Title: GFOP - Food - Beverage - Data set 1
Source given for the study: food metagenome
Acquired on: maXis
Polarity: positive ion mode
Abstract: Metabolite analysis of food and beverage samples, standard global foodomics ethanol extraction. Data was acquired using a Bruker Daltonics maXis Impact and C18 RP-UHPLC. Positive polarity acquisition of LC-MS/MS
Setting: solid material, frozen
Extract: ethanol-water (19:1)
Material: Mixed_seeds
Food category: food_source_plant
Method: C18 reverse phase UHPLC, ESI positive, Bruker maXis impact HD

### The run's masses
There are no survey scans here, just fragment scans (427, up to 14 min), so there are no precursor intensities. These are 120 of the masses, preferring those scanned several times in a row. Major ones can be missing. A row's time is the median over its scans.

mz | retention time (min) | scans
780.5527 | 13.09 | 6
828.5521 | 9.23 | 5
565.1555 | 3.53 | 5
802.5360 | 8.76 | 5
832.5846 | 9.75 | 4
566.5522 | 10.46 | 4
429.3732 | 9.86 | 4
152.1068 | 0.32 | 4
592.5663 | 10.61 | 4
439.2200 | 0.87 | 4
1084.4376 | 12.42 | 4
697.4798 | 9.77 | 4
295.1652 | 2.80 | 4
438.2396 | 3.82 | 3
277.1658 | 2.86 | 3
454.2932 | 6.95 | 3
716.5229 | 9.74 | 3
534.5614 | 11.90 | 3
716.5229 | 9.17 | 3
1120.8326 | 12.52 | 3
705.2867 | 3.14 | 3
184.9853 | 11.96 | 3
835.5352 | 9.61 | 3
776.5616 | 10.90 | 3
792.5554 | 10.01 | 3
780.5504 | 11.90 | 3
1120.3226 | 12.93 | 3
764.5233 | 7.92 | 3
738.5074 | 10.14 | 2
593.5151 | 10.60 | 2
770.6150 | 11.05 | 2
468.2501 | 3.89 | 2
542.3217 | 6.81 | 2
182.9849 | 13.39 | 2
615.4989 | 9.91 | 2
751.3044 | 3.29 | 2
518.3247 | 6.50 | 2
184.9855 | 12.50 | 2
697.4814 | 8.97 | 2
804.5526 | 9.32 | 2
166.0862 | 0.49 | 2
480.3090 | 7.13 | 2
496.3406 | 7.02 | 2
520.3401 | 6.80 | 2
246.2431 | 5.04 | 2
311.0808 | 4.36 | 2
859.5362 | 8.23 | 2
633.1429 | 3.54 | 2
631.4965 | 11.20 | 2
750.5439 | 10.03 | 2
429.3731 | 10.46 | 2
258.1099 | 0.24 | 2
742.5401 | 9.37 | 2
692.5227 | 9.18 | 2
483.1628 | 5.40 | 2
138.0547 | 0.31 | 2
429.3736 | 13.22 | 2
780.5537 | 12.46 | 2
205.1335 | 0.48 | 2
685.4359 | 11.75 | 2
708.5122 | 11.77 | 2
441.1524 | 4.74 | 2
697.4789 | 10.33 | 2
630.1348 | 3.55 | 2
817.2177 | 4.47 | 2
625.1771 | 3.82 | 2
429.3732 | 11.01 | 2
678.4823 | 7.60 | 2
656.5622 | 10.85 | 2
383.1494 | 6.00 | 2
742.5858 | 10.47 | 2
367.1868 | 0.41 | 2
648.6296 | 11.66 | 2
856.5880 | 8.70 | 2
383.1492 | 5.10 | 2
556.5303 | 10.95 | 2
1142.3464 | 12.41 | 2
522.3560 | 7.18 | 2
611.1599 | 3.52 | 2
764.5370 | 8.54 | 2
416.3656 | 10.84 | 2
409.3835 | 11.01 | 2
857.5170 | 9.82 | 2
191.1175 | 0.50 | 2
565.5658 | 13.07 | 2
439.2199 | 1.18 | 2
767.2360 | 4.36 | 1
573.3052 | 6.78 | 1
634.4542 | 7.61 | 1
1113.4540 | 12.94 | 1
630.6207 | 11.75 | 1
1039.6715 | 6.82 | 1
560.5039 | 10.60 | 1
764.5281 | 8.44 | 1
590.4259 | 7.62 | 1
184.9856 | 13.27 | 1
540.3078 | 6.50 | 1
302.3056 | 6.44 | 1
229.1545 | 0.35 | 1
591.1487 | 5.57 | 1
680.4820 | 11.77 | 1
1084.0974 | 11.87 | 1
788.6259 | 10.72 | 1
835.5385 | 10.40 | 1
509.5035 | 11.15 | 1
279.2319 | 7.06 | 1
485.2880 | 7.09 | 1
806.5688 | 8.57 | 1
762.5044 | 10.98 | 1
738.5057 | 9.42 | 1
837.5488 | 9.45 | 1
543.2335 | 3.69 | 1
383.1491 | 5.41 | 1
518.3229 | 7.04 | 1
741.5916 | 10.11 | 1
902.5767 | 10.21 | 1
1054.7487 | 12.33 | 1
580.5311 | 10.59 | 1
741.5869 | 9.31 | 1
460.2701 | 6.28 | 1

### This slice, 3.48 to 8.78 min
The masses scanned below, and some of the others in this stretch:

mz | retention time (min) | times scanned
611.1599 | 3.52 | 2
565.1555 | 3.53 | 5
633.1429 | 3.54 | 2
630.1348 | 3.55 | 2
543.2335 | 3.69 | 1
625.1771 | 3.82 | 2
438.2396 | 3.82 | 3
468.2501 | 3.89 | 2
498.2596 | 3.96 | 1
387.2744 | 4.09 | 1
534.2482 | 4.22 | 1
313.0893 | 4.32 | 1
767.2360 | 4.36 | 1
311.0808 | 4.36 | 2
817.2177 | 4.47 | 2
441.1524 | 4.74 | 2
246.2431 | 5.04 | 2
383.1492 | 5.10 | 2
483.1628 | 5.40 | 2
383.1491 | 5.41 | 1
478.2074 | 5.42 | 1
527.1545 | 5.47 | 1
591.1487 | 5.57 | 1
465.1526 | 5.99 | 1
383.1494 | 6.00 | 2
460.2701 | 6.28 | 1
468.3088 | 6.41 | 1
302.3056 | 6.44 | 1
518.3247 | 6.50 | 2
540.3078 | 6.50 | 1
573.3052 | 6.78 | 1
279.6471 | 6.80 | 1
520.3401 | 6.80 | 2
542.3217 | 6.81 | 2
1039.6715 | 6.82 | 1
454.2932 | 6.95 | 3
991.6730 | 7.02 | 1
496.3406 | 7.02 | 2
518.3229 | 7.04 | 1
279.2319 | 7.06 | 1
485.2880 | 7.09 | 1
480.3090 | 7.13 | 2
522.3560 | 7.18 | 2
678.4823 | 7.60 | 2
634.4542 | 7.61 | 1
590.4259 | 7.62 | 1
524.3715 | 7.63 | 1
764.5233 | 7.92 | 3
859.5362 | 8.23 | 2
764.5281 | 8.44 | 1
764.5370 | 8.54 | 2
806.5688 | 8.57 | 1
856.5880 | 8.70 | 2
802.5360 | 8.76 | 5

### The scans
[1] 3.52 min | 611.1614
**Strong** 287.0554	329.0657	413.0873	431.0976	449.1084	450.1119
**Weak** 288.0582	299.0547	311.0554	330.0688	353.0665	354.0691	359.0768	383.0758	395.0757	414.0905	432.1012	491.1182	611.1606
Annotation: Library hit: O=c1cc(-c2ccc(O)c(O)c2)oc2c(C3OC(CO)C(O)C(O)C3OC3OC(CO)C(O)C(O)C3O)c(O)cc(O)c12; C27H30O16; [M+H]+. The isomer Meloside L (O=c1cc(-c2ccc(O)c(O)c2)oc2cc(O)c(C3OC(CO)C(O)C(O)C3OC3OC(CO)C(O)C(O)C3O)c(O)c12) fits about as well. Compound class: Phenylpropanoids and polyketides / Flavonoids.
Assigned peaks:
  287.0554: C15H11O6+
  299.0547: C16H11O6+
  311.0554: C17H11O6+
  329.0657: C17H13O7+
  353.0665: C19H13O7+
  359.0768: C18H15O8+
  383.0758: C20H15O8+
  413.0873: C21H17O9+
  431.0976: C21H19O10+
  449.1084: C21H21O11+
  491.1182: C23H23O12+
  611.1606: C27H31O16+ precursor

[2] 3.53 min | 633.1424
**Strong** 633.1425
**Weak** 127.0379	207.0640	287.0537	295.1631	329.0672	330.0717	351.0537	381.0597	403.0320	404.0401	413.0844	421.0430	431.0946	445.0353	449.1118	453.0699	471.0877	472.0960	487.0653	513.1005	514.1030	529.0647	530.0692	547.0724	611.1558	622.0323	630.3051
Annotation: Elutes with scan 1, and the two masses fit one molecule, C27H30O16, as [M+H]+ there and [M+Na]+ here. The ion is then C27H30NaO16+.
Assigned peaks:
  207.0640: C11H11O4+
  445.0353: C18H14NaO12+
  471.0877: C21H20NaO11+
  472.0960: C21H21NaO11+•
  633.1425: C27H30NaO16+ precursor

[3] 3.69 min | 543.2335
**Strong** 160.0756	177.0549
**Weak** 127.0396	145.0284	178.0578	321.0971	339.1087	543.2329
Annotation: Best ion formula, uncertain: C28H35N2O9+. (p = 0.57).
Assigned peaks:
  127.0396: C6H7O3+
  145.0284: C9H5O2+
  160.0756: C10H10NO+
  177.0549: C10H9O3+
  321.0971: C16H17O7+
  339.1087: C16H19O8+
  543.2329: C28H35N2O9+ precursor

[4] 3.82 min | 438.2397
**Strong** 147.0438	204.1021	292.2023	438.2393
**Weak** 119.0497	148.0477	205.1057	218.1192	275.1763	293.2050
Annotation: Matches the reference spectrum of Dicoumaroyl Spermidine. Formula C25H31N3O4, ion [M+H]+, structure O=C(C=Cc1ccc(O)cc1)NCCCCNCCCNC(=O)C=Cc1ccc(O)cc1.
Assigned peaks:
  119.0497: C8H7O+ from *C=Cc1ccc(O)cc1
  147.0438: C9H7O2+ coumaroyl acylium
  204.1021: C12H14NO2+ from *CCCNC(=O)C=Cc1ccc(O)cc1
  275.1763: C16H23N2O2+
  292.2023: C16H26N3O2+
  438.2393: C25H32N3O4+ precursor

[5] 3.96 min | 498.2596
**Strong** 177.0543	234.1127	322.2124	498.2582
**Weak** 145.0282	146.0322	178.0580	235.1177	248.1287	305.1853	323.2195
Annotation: [M+H]+ of Di-feruloyl-spermidine (C27H35N3O6); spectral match. COc1cc(C=CC(=O)NCCCCNCCCNC(=O)C=Cc2ccc(O)c(OC)c2)ccc1O.
Assigned peaks:
  145.0282: C9H5O2+
  177.0543: C10H9O3+ feruloyl acylium
  234.1127: C13H16NO3+ from *CCCNC(=O)C=Cc1ccc(O)c(OC)c1
  305.1853: C17H25N2O3+
  322.2124: C17H28N3O3+
  498.2582: C27H36N3O6+ precursor

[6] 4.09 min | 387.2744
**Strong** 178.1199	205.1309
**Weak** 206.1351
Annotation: Ion formula C20H36N4NaO2+; adduct and structure open. (p = 0.98).
Assigned peaks:
  178.1199: C9H17NNaO+
  205.1309: C10H18N2NaO+

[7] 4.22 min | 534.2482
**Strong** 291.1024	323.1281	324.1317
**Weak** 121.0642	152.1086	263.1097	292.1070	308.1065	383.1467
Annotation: Best ion formula, uncertain: C31H36NO7+. (p = 0.72).
Assigned peaks:
  121.0642: C8H9O+
  291.1024: C19H15O3+
  323.1281: C20H19O4+
  383.1467: C22H23O6+

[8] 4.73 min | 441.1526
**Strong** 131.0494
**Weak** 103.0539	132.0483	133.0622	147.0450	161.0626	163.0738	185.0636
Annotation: Likely formula C22H26O8 ([M+Na]+, ion C22H26NaO8+). (p = 0.80).
Assigned peaks:
  103.0539: C8H7+
  131.0494: C9H7O+
  133.0622: C7H10NaO+
  163.0738: C8H12NaO2+

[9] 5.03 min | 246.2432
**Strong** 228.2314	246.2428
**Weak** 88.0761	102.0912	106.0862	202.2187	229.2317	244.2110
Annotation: Ion formula C14H32NO2+; adduct and structure open. (p = 1.00).
Assigned peaks:
  228.2314: C14H30NO+ (loss of H2O)
  246.2428: C14H32NO2+ precursor

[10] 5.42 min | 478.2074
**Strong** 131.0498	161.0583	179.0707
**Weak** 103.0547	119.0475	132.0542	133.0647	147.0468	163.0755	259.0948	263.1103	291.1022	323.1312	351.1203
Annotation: Tentatively COc1cc(C(O)C(COC(C)=O)Oc2ccc(C=CCOC(C)=O)cc2OC)ccc1O (C24H28O9, [M+NH4]+). (p = 0.53).
Assigned peaks:
  103.0547: C8H7+
  131.0498: C9H7O+
  133.0647: C9H9O+
  163.0755: C10H11O2+
  179.0707: C10H11O3+
Candidates for C24H28O9 [M+NH4]+, with the chance of each:
  COc1cc(C(O)C(COC(C)=O)Oc2ccc(C=CCOC(C)=O)cc2OC)ccc1O 0.53
  COc1cc(C(O)C(COC(C)=O)Oc2ccc(C=CCOC(C)=O)cc2)cc(OC)c1O 0.03
  none of these 0.44

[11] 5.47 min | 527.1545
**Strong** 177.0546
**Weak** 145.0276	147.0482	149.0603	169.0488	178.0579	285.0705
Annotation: [M+H-H2O]+ of C27H28O12; a weak lead is COc1ccc(C=CC(=O)OC2CC(O)(C(=O)O)CC(O)C2OC(=O)C=Cc2ccc(O)c(OC)c2)cc1O or something close to it. (p = 0.51).
Assigned peaks:
  145.0276: C9H5O2+
  149.0603: C9H9O2+
  169.0488: C8H9O4+
  177.0546: C10H9O3+
Candidates for C27H28O12 [M+H-H2O]+, with the chance of each:
  COc1ccc(C=CC(=O)OC2CC(O)(C(=O)O)CC(O)C2OC(=O)C=Cc2ccc(O)c(OC)c2)cc1O 0.06
  4,5-Diferuloylquinic acid, COc1cc(C=CC(=O)OC2CC(O)(C(=O)O)CC(O)C2OC(=O)C=Cc2ccc(O)c(OC)c2)ccc1O 0.06
  none of these 0.88

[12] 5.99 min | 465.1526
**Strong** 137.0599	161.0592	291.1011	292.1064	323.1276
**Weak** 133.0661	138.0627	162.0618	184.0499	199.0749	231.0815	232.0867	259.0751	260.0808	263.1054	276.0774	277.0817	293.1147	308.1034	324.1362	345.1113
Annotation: Tentatively Dimeric coniferyl acetate, COc1cc(C2Oc3c(OC)cc(C=CCOC(C)=O)cc3C2COC(C)=O)ccc1O (C24H26O8, [M+Na]+). (p = 0.63).
Assigned peaks:
  137.0599: C8H9O2+
  161.0592: C10H9O2+
  199.0749: C13H11O2+
  231.0815: C17H11O+
  259.0751: C18H11O2+
  260.0808: C16H13NaO2+•
  291.1011: C19H15O3+
  293.1147: C17H18NaO3+
  323.1276: C20H19O4+
Candidates for C24H26O8 [M+Na]+, with the chance of each:
  Dimeric coniferyl acetate, COc1cc(C2Oc3c(OC)cc(C=CCOC(C)=O)cc3C2COC(C)=O)ccc1O 0.63
  none of these 0.37

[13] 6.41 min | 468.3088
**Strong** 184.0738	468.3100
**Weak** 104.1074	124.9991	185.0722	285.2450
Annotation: [M+H]+ of LPC 14:0, C22H46NO7P (rule-based lipid annotation).
Assigned peaks:
  104.1074: C5H14NO+
  124.9991: C2H6O4P+
  468.3100: C22H47NO7P+ precursor

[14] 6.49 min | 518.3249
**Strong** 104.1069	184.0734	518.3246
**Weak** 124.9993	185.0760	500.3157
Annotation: Fragments are those of a lysophosphatidylcholine. Mass fits LPC 18:3, C26H48NO7P, as [M+H]+. The chain is known only by its carbons and double bonds.
Assigned peaks:
  104.1069: C5H14NO+
  124.9993: C2H6O4P+
  500.3157: C26H47NO6P+ (loss of H2O)
  518.3246: C26H49NO7P+ precursor

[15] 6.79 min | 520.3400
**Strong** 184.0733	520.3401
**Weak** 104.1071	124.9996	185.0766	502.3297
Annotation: LPC 18:2, C26H50NO7P, [M+H]+; lysophosphatidylcholine by its class-specific fragments.
Assigned peaks:
  104.1071: C5H14NO+
  124.9996: C2H6O4P+
  502.3297: C26H49NO6P+ (loss of H2O)
  520.3401: C26H51NO7P+ precursor

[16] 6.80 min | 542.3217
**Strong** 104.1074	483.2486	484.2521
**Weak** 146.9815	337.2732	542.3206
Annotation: Comes out with scan 15, and together they fit one molecule, C26H50NO7P, as [M+H]+ there and [M+Na]+ here. So this ion is probably C26H50NNaO7P+.
Assigned peaks:
  104.1074: C5H14NO+
  146.9815: C2H5NaO4P+
  483.2486: C23H41NaO7P+ (loss of C3H9N)
  542.3206: C26H50NNaO7P+ precursor

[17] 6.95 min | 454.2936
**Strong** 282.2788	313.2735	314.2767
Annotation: Lipid: LPE 16:0 (C21H44NO7P, [M+H]+).
Assigned peaks:
  282.2788: C18H36NO+
  313.2735: C19H37O3+

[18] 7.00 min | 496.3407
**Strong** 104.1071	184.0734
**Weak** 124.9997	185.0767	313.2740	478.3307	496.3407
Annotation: [M+H]+ of LPC 16:0, C24H50NO7P (rule-based lipid annotation).
Assigned peaks:
  104.1071: C5H14NO+
  124.9997: C2H6O4P+
  313.2740: C19H37O3+
  478.3307: C24H49NO6P+ (loss of H2O)
  496.3407: C24H51NO7P+ precursor

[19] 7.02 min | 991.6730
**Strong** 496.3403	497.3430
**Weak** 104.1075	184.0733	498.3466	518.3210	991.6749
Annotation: Comes out with scan 18, and together they fit one molecule, C24H50NO7P, as [M+H]+ there and [2M+H]+ here. So this ion is probably C48H101N2O14P2+.
Assigned peaks:
  104.1075: C5H14NO+
  991.6749: C48H101N2O14P2+ precursor

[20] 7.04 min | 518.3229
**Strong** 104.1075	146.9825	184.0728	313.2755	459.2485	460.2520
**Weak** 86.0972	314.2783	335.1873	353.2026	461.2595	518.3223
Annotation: Comes out with scan 18, and together they fit one molecule, C24H50NO7P, as [M+H]+ there and [M+Na]+ here. [M+Na]+ of LPC 16:0, C24H50NO7P. (p = 0.94).
Assigned peaks:
  86.0972: C5H12N+
  104.1075: C5H14NO+
  146.9825: C2H5NaO4P+
  459.2485: C21H41NaO7P+ (loss of C3H9N)
  518.3223: C24H50NNaO7P+ precursor

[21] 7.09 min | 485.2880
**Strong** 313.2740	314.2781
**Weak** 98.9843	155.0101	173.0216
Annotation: Lipid LPG 16:0 (C22H45O9P, [M+H]+), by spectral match.
Assigned peaks:
  155.0101: C3H8O5P+
  173.0216: C3H10O6P+
  313.2740: C19H37O3+

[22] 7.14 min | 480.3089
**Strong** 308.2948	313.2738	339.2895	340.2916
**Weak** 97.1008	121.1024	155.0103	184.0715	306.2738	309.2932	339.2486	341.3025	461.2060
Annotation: Ion formula C23H47NO7P+; adduct and structure open. (p = 1.00).
Assigned peaks:
  97.1008: C7H13+
  155.0103: C3H8O5P+
  308.2948: C20H38NO+
  313.2738: C19H37O3+
  339.2895: C21H39O3+

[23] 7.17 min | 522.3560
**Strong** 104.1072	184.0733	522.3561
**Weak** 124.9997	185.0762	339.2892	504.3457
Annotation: Lipid: LPC 18:1 (C26H52NO7P, [M+H]+).
Assigned peaks:
  104.1072: C5H14NO+
  124.9997: C2H6O4P+
  339.2892: C21H39O3+
  504.3457: C26H51NO6P+ (loss of H2O)
  522.3561: C26H53NO7P+ precursor

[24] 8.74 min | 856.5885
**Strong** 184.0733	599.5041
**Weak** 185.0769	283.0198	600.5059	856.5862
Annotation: Fragments are those of a phosphatidylcholine. Mass fits PC 42:9, C50H82NO8P, as [M+H]+.
Assigned peaks:
  599.5041: C39H67O4+
  856.5862: C50H83NO8P+ precursor

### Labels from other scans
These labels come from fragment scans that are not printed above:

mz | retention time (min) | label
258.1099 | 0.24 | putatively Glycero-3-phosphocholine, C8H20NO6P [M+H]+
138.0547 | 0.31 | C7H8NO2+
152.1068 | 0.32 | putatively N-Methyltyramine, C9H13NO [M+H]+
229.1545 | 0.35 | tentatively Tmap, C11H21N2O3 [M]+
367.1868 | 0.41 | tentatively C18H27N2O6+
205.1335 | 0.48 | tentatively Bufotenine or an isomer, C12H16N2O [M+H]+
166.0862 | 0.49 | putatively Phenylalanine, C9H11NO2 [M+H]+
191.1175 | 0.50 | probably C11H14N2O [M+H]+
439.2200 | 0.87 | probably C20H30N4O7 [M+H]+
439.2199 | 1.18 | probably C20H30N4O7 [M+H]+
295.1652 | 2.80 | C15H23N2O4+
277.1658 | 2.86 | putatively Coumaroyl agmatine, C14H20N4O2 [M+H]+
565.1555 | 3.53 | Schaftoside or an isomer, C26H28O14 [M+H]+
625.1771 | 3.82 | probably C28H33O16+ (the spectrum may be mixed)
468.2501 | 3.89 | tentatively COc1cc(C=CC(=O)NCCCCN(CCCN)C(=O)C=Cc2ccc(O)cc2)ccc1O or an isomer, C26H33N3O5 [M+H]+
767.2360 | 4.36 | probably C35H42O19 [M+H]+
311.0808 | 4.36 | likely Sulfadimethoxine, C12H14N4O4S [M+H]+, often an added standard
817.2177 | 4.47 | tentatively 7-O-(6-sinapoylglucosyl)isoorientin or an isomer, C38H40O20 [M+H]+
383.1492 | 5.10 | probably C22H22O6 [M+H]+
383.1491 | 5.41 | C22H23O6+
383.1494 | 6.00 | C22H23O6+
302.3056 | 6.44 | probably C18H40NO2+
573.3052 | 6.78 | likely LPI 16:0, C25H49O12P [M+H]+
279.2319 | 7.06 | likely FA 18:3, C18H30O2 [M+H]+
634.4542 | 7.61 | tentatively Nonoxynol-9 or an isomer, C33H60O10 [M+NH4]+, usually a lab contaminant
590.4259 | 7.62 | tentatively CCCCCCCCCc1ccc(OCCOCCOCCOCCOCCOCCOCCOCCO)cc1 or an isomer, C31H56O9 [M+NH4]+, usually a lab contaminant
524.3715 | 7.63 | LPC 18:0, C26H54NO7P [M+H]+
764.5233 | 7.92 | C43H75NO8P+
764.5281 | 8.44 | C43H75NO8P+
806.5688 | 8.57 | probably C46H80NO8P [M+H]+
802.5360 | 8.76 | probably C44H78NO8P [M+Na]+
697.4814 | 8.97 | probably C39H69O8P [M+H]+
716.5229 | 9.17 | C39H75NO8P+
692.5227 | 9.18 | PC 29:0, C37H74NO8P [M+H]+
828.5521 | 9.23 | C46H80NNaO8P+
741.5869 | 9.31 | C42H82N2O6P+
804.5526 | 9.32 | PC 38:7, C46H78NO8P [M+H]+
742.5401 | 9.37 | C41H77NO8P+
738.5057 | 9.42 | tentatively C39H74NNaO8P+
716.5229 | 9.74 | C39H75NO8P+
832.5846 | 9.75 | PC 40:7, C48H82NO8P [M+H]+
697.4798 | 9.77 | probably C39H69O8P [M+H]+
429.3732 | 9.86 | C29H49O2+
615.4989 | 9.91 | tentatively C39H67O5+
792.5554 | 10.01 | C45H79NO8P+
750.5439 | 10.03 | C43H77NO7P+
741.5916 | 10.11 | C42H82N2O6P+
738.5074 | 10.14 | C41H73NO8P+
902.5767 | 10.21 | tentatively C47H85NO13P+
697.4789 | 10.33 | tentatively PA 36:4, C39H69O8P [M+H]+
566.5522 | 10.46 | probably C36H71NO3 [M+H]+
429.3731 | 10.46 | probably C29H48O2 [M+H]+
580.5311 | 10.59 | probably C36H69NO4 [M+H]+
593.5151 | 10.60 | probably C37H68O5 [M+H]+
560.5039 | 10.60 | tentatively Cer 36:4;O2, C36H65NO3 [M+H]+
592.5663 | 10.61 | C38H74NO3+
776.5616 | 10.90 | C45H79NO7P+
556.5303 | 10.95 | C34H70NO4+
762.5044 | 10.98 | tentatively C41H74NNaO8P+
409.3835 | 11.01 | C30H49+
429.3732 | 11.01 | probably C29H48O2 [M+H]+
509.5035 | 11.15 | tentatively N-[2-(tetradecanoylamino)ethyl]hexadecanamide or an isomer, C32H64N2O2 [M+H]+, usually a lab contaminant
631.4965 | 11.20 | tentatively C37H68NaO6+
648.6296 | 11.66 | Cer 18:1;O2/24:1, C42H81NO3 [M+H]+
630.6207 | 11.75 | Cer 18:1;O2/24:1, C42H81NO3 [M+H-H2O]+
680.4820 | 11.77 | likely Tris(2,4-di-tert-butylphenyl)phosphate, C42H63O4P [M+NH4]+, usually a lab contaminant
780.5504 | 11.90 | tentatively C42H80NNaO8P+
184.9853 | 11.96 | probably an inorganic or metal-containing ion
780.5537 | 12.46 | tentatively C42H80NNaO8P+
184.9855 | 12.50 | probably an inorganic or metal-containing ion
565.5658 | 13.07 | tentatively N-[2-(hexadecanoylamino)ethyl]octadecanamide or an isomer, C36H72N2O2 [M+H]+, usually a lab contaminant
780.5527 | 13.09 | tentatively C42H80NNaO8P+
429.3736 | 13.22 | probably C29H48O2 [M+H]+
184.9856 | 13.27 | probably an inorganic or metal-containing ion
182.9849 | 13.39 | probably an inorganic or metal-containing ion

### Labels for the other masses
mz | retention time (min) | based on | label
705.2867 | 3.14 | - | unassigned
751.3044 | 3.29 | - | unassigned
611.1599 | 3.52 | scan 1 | putatively O=c1cc(-c2ccc(O)c(O)c2)oc2c(C3OC(CO)C(O)C(O)C3OC3OC(CO)C(O)C(O)C3O)c(O)cc(O)c12 or an isomer, C27H30O16 [M+H]+
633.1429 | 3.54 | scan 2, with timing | probably [M+Na]+ of the molecule that gives 611.1599 (C27H30O16)
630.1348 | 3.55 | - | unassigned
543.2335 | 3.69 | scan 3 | tentatively C28H35N2O9+
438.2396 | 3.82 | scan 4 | putatively Dicoumaroyl Spermidine, C25H31N3O4 [M+H]+
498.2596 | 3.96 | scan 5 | putatively Di-feruloyl-spermidine, C27H35N3O6 [M+H]+
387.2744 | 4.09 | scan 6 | C20H36N4NaO2+
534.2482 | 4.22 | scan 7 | tentatively C31H36NO7+
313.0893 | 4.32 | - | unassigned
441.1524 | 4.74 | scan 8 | probably C22H26O8 [M+Na]+
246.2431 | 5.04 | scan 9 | C14H32NO2+
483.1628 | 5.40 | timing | probably [M+Na]+ of the molecule that gives 478.2074 (C24H28O9)
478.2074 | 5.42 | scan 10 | tentatively COc1cc(C(O)C(COC(C)=O)Oc2ccc(C=CCOC(C)=O)cc2OC)ccc1O, C24H28O9 [M+NH4]+
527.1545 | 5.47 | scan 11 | tentatively COc1ccc(C=CC(=O)OC2CC(O)(C(=O)O)CC(O)C2OC(=O)C=Cc2ccc(O)c(OC)c2)cc1O or an isomer, C27H28O12 [M+H-H2O]+
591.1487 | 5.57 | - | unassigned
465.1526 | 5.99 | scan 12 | tentatively Dimeric coniferyl acetate, C24H26O8 [M+Na]+
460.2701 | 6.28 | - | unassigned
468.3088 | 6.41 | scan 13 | LPC 14:0, C22H46NO7P [M+H]+
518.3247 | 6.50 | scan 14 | LPC 18:3, C26H48NO7P [M+H]+
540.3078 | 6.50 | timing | probably [M+Na]+ of the molecule that gives 518.3247 (LPC 18:3)
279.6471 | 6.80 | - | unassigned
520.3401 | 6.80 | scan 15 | LPC 18:2, C26H50NO7P [M+H]+
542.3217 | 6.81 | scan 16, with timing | probably [M+Na]+ of the molecule that gives 520.3401 (LPC 18:2)
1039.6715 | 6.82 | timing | probably [2M+H]+ of the molecule that gives 520.3401 (LPC 18:2)
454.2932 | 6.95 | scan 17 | LPE 16:0, C21H44NO7P [M+H]+
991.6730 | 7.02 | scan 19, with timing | probably [2M+H]+ of the molecule that gives 496.3406 (LPC 16:0)
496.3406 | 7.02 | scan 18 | LPC 16:0, C24H50NO7P [M+H]+
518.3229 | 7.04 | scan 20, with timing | probably [M+Na]+ of the molecule that gives 496.3406 (LPC 16:0)
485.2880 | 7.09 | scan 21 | putatively LPG 16:0, C22H45O9P [M+H]+
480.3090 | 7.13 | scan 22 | C23H47NO7P+
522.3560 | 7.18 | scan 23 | LPC 18:1, C26H52NO7P [M+H]+
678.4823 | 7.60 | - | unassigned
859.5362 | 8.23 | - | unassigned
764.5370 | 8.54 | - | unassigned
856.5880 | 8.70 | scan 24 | PC 42:9, C50H82NO8P [M+H]+
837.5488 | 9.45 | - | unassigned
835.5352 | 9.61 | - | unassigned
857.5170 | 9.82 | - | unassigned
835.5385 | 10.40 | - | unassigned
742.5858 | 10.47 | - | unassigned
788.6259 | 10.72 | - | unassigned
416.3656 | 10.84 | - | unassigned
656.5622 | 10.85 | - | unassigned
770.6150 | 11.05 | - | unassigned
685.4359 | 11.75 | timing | probably [M+Na]+ of the molecule that gives 680.4820 (likely Tris(2,4-di-tert-butylphenyl)phosphate), usually a lab contaminant
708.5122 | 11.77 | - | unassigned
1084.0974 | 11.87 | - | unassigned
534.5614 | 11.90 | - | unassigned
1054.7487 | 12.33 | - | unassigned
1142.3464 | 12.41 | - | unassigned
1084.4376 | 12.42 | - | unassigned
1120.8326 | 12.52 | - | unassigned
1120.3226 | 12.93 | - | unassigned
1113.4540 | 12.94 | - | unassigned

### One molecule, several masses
- At 3.52 min, 2 masses probably come from one molecule, putatively O=c1cc(-c2ccc(O)c(O)c2)oc2c(C3OC(CO)C(O)C(O)C3OC3OC(CO)C(O)C(O)C3O)c(O)cc(O)c12 or an isomer (C27H30O16): 611.1599 [M+H]+ and 633.1429 [M+Na]+.
- At 5.42 min, 2 masses probably come from one molecule, tentatively COc1cc(C(O)C(COC(C)=O)Oc2ccc(C=CCOC(C)=O)cc2OC)ccc1O (C24H28O9): 478.2074 [M+NH4]+ and 483.1628 [M+Na]+.
- At 6.50 min, 2 masses probably come from one molecule, LPC 18:3 (C26H48NO7P): 518.3247 [M+H]+ and 540.3078 [M+Na]+.
- At 6.80 min, 3 masses probably come from one molecule, LPC 18:2 (C26H50NO7P): 520.3401 [M+H]+, 542.3217 [M+Na]+ and 1039.6715 [2M+H]+.
- At 7.02 min, 3 masses probably come from one molecule, LPC 16:0 (C24H50NO7P): 496.3406 [M+H]+, 518.3229 [M+Na]+ and 991.6730 [2M+H]+.
- At 11.77 min, 2 masses probably come from one molecule, likely Tris(2,4-di-tert-butylphenyl)phosphate (C42H63O4P), usually a lab contaminant: 680.4820 [M+NH4]+ and 685.4359 [M+Na]+.